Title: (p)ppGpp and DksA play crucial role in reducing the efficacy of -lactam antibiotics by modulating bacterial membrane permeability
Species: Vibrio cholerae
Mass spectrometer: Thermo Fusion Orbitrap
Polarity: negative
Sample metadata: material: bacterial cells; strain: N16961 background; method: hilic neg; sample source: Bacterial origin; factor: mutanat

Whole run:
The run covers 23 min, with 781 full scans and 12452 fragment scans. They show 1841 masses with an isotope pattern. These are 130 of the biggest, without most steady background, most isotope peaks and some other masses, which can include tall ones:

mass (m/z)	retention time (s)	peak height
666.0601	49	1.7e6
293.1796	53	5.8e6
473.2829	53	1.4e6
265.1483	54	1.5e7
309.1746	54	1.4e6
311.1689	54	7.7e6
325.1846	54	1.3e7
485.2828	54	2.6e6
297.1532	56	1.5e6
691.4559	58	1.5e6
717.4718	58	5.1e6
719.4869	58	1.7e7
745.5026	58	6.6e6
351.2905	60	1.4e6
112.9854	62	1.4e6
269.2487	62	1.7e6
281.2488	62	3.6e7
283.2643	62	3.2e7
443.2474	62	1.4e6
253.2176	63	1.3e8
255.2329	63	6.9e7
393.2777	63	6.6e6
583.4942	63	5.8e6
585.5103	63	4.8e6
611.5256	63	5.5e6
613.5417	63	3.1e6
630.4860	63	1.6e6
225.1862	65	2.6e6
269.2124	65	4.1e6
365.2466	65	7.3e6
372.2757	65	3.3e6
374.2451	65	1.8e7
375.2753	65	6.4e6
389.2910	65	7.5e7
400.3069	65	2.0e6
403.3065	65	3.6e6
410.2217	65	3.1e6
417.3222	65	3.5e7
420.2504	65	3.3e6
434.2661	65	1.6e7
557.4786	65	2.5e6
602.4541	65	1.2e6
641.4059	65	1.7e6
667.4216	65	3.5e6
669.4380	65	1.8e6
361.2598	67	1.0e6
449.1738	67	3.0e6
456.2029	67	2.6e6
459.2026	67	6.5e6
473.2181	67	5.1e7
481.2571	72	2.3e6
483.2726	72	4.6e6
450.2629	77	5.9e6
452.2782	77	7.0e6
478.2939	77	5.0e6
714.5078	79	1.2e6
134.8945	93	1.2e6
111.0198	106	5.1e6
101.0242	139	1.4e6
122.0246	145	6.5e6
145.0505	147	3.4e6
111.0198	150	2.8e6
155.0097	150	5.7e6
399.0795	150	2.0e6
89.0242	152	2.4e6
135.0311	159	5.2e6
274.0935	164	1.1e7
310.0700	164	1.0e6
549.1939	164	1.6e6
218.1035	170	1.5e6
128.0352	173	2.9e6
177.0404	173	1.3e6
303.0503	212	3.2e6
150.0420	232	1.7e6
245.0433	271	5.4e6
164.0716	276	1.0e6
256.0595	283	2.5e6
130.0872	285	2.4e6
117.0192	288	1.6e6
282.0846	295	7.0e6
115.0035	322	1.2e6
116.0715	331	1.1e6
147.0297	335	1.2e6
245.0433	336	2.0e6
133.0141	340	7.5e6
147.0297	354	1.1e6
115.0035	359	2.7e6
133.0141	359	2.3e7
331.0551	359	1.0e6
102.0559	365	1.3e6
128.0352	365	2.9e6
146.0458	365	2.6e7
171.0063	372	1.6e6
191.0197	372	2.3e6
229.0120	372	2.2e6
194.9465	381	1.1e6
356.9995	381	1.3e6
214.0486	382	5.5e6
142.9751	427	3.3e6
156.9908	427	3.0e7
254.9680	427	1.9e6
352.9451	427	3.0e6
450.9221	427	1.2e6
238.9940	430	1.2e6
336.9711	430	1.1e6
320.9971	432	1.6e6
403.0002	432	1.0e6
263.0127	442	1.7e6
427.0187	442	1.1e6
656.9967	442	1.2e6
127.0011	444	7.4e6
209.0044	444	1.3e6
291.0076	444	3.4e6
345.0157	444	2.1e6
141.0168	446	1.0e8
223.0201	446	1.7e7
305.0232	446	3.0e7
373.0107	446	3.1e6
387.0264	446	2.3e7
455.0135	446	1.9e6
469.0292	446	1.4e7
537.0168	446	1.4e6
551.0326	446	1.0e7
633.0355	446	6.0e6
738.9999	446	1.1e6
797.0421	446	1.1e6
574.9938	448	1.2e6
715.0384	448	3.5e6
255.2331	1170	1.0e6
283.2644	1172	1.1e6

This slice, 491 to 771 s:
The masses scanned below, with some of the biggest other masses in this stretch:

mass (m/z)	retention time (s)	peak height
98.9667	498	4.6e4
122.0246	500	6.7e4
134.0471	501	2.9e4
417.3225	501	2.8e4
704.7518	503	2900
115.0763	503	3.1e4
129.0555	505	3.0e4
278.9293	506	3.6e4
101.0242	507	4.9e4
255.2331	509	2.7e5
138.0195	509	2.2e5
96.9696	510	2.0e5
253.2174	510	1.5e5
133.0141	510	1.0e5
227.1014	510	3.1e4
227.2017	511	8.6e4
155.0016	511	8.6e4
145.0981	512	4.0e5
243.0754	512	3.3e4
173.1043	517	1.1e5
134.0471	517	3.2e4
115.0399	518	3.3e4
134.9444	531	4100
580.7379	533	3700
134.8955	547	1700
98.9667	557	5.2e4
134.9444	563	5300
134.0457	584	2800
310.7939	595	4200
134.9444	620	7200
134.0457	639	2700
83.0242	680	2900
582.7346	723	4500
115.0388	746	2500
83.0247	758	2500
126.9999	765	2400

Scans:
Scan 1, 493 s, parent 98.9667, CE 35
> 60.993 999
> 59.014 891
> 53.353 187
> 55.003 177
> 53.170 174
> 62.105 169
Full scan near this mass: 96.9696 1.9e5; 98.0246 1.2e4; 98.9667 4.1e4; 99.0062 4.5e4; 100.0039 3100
Tentative composition CH2ClO3-. The selected precursor is its M+2 isotope peak. The spectrum may be mixed.

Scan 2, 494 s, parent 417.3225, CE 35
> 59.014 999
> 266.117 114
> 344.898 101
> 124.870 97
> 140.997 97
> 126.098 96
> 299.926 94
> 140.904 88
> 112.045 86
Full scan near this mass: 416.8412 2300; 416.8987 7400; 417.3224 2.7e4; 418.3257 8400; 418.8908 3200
Tentative composition C23H45O6-. Confidence 0.59.
Peak formulas, by exact mass: 59.014 C2H3O2-

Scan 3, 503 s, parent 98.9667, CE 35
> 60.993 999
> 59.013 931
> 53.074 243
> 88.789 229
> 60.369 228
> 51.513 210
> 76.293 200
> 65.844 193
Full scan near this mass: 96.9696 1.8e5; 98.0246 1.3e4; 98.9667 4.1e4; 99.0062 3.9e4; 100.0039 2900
Tentative composition CH2ClO3-. The selected precursor is its M+2 isotope peak. The spectrum may be mixed.

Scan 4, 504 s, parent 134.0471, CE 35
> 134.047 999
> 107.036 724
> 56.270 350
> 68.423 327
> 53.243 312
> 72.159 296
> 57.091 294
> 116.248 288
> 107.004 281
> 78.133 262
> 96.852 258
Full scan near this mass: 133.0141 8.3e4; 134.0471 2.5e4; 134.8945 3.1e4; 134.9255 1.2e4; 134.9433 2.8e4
Ion formula C5H4N5-; adduct and structure open. A better scan would help confirm this. Much of the strong signal is not assigned to this ion.

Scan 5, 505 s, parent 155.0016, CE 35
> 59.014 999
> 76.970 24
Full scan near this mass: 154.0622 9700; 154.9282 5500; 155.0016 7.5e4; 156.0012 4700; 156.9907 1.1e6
Tentative composition C3H7O5S-. The call may need more than this one scan. Confidence 0.84.
Ranked candidates for C3H8O5S [M-H]-: LLQ, O=S(=O)(O)CC(O)CO, p=0.45; 2,2-dihydroxypropane-1-sulfonic acid, CC(O)(O)CS(=O)(=O)O, p=0.03; something else, p=0.52
Peak formulas, by exact mass: 59.014 C2H3O2-

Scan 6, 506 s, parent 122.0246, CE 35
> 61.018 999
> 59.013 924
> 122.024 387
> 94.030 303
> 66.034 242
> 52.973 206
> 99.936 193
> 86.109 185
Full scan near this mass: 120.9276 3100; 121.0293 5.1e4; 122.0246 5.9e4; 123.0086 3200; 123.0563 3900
Ion C6H4NO2-, likely [M-H]- of C6H5NO2; structure open.

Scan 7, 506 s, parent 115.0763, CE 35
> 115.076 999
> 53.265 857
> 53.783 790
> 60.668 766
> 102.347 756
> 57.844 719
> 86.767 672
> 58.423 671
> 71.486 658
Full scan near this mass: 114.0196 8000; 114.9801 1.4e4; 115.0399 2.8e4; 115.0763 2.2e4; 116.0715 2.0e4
Tentative composition C6H11O2-. A better scan would help confirm this. Much of the strong signal is not assigned to this ion. The spectrum may be mixed.

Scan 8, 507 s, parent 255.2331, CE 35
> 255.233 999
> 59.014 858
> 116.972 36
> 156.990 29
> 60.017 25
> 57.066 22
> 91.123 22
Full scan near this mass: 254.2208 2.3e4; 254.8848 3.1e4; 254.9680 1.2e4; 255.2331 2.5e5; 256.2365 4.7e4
Ion C16H31O2-, likely [M-H]- of C16H32O2; structure open. Confidence 0.79.
Ranked candidates for C16H32O2 [M-H]-: Palmitic acid, CCCCCCCCCCCCCCCC(=O)O, p=0.35; Tetradecyl acetate, CCCCCCCCCCCCCCOC(C)=O, p=0.11; something else, p=0.54
Peak formulas, by exact mass: 255.233 precursor; 59.014 C2H3O2-

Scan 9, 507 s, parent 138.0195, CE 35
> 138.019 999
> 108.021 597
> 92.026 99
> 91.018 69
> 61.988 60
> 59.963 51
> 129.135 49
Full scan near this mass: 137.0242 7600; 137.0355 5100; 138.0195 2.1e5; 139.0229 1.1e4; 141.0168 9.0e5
Ion C6H4NO3-, likely [M-H]- of C6H5NO3; structure open.

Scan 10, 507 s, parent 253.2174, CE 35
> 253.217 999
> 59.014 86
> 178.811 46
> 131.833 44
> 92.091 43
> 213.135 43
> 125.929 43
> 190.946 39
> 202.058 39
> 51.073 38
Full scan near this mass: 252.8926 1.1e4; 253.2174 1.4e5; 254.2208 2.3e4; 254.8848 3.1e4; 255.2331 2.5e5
Tentative composition C16H29O2-.

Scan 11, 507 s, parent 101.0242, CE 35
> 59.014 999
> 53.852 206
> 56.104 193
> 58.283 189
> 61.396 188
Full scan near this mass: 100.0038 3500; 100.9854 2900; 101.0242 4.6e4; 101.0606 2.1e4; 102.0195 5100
Ion formula C4H5O3-; adduct and structure open. A better scan would help confirm this. Confidence 0.98.
Peak formulas, by exact mass: 59.014 C2H3O2-

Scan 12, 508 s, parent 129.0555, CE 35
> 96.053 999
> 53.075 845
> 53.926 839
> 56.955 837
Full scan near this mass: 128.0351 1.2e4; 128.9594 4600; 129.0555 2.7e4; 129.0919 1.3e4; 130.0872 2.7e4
Tentative composition C6H9O3-. Much of the strong signal is not assigned to this ion.

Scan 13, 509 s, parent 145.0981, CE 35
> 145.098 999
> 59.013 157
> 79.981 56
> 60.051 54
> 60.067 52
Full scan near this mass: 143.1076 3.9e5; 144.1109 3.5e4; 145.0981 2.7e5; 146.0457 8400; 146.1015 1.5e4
Ion C6H13N2O2-, likely [M-H]- of C6H14N2O2; structure open.

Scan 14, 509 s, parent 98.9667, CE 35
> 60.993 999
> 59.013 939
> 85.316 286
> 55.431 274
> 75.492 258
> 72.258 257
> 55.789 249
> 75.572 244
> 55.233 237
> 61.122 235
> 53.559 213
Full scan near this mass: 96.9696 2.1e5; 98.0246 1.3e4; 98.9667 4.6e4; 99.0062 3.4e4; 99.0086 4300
Tentative composition CH2ClO3-. The selected precursor is its M+2 isotope peak.

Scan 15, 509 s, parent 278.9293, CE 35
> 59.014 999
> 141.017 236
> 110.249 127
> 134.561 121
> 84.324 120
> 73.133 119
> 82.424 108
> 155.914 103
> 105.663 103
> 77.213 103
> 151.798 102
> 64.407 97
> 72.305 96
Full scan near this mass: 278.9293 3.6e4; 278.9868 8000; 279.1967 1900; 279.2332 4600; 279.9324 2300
Probably not a sample metabolite as such: salt cluster ion, C4H6O8ClNaK-. A better scan would help confirm this. Confidence 0.94.

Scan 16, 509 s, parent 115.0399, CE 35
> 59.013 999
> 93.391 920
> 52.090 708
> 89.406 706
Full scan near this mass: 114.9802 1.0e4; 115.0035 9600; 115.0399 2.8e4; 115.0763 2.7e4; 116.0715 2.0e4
Ion formula C5H7O3-; adduct and structure open. A better scan would help confirm this. Much of the strong signal is not assigned to this ion. The spectrum may be mixed.

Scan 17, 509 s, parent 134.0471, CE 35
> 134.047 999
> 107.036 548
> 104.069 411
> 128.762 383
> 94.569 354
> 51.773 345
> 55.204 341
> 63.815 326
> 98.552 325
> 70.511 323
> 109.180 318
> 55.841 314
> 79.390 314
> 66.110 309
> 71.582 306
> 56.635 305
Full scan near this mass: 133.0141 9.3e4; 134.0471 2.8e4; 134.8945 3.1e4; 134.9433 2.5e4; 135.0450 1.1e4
Ion formula C5H4N5-; adduct and structure open. A better scan would help confirm this. Much of the strong signal is not assigned to this ion.

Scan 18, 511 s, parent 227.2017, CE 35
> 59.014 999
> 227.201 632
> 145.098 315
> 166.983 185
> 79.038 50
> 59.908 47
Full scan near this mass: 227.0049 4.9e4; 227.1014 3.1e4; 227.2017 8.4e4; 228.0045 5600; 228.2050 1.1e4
Ion C14H27O2-, likely [M-H]- of C14H28O2; structure open. Confidence 0.73.
Ranked candidates for C14H28O2 [M-H]-: Dodecyl acetate, CCCCCCCCCCCCOC(C)=O, p=0.25; something else, p=0.75
Peak formulas, by exact mass: 227.201 precursor; 59.014 C2H3O2-

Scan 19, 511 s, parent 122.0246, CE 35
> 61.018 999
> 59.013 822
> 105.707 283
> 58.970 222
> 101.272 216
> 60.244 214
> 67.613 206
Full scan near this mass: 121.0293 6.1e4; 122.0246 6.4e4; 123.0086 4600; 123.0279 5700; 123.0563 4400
Tentative composition C6H4NO2-.

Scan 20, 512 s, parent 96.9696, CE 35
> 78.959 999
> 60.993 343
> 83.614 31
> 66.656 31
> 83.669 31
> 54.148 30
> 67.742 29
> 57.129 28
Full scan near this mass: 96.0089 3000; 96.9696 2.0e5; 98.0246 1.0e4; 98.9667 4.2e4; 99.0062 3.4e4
Ion CH2ClO3-, likely [M-H]- of CH3ClO3; structure open. A better scan would help confirm this. Confidence 0.77.
Ranked candidates: chloromethanetriol, OC(O)(O)Cl as [M-H]-, p=0.32; Carbonic acid, O=C(O)O as [M+Cl]-, p=0.06; something else, p=0.62
Peak formulas, by exact mass: 78.959 CClO2-; 60.993 CHO3-

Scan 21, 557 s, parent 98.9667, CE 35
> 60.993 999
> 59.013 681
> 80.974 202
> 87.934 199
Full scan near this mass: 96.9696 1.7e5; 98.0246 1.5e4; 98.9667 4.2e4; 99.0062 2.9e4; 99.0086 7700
Tentative composition CH2ClO3-. The selected precursor is its M+2 isotope peak. The spectrum may be mixed.

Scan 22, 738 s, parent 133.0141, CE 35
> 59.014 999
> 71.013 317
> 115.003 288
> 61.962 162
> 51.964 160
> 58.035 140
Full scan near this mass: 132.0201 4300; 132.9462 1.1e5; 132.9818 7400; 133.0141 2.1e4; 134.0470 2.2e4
Ion formula C4H5O5-; adduct and structure open. Confidence 1.00.
Peak formulas, by exact mass: 115.003 C4H3O4-; 71.013 C3H3O2-; 59.014 C2H3O2-

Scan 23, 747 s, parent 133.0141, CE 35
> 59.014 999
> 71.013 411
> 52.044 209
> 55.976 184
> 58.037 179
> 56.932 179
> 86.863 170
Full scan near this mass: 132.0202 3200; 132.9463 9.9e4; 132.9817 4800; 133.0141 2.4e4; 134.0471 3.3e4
Ion formula C4H5O5-; adduct and structure open. Confidence 1.00.
Peak formulas, by exact mass: 71.013 C3H3O2-; 59.014 C2H3O2-

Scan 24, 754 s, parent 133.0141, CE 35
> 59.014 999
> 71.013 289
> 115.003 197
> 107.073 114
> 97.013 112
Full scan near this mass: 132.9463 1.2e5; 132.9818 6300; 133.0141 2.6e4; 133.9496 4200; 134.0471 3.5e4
Ion formula C4H5O5-; adduct and structure open. Confidence 1.00.
Peak formulas, by exact mass: 115.003 C4H3O4-; 71.013 C3H3O2-; 59.014 C2H3O2-

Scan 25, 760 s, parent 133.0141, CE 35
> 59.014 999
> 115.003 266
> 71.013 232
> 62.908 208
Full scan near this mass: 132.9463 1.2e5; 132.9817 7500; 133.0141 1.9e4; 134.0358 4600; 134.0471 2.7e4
Ion formula C4H5O5-; adduct and structure open. Confidence 1.00.
Peak formulas, by exact mass: 115.003 C4H3O4-; 71.013 C3H3O2-; 59.014 C2H3O2-

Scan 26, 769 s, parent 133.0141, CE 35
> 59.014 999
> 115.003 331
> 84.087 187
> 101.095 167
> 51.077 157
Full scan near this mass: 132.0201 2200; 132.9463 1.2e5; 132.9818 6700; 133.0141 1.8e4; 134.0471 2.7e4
Ion formula C4H5O5-; adduct and structure open. Confidence 1.00.
Peak formulas, by exact mass: 115.003 C4H3O4-; 59.014 C2H3O2-

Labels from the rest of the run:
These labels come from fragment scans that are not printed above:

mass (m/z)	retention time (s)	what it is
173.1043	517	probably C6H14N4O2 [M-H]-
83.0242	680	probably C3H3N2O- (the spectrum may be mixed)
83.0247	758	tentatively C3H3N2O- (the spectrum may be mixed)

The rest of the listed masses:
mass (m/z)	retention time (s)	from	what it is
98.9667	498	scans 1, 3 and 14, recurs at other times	perhaps an isotope peak of CH2ClO3- (perhaps background, or a peak's tail)
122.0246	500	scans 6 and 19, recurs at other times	probably C6H5NO2 [M-H]- (perhaps background, or a peak's tail)
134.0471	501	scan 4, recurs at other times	probably C5H4N5- (the spectrum may be mixed) (perhaps background, or a peak's tail)
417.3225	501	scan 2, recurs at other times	tentatively C23H45O6- (perhaps background, or a peak's tail)
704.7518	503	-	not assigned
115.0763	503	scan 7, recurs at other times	tentatively C6H11O2- (the spectrum may be mixed) (perhaps background, or a peak's tail)
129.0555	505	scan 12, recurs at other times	tentatively C6H9O3- (the spectrum may be mixed) (perhaps background, or a peak's tail)
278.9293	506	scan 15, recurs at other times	probably a salt cluster ion (perhaps background, or a peak's tail)
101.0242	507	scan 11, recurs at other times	probably C4H5O3- (perhaps background, or a peak's tail)
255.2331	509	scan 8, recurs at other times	probably C16H32O2 [M-H]- (perhaps background, or a peak's tail)
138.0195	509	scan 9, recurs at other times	probably C6H5NO3 [M-H]- (perhaps background, or a peak's tail)
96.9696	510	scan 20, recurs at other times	probably CH3ClO3 [M-H]- (perhaps background, or a peak's tail)
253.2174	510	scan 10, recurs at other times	tentatively C16H29O2- (perhaps background, or a peak's tail)
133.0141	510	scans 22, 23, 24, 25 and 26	C4H5O5-
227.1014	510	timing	probably [M-H+CH3COONa]- of the molecule that gives 145.0981 (C6H14N2O2)
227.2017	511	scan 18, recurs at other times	probably C14H28O2 [M-H]- (perhaps background, or a peak's tail)
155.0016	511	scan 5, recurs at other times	tentatively C3H7O5S- (perhaps background, or a peak's tail)
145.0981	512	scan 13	probably C6H14N2O2 [M-H]-
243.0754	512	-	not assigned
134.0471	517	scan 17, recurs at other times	probably C5H4N5- (the spectrum may be mixed) (perhaps background, or a peak's tail)
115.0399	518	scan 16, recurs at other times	probably C5H7O3- (the spectrum may be mixed) (perhaps background, or a peak's tail)
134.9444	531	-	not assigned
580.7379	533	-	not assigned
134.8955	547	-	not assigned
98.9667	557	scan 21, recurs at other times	perhaps an isotope peak of CH2ClO3- (perhaps background, or a peak's tail)
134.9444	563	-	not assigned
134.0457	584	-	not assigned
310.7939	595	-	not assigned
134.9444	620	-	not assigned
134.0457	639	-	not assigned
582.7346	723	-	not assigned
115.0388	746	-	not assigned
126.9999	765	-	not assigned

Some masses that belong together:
- At 512 s, 2 masses probably come from one molecule, C6H14N2O2: 145.0981 [M-H]- and 227.1014 [M-H+CH3COONa]-.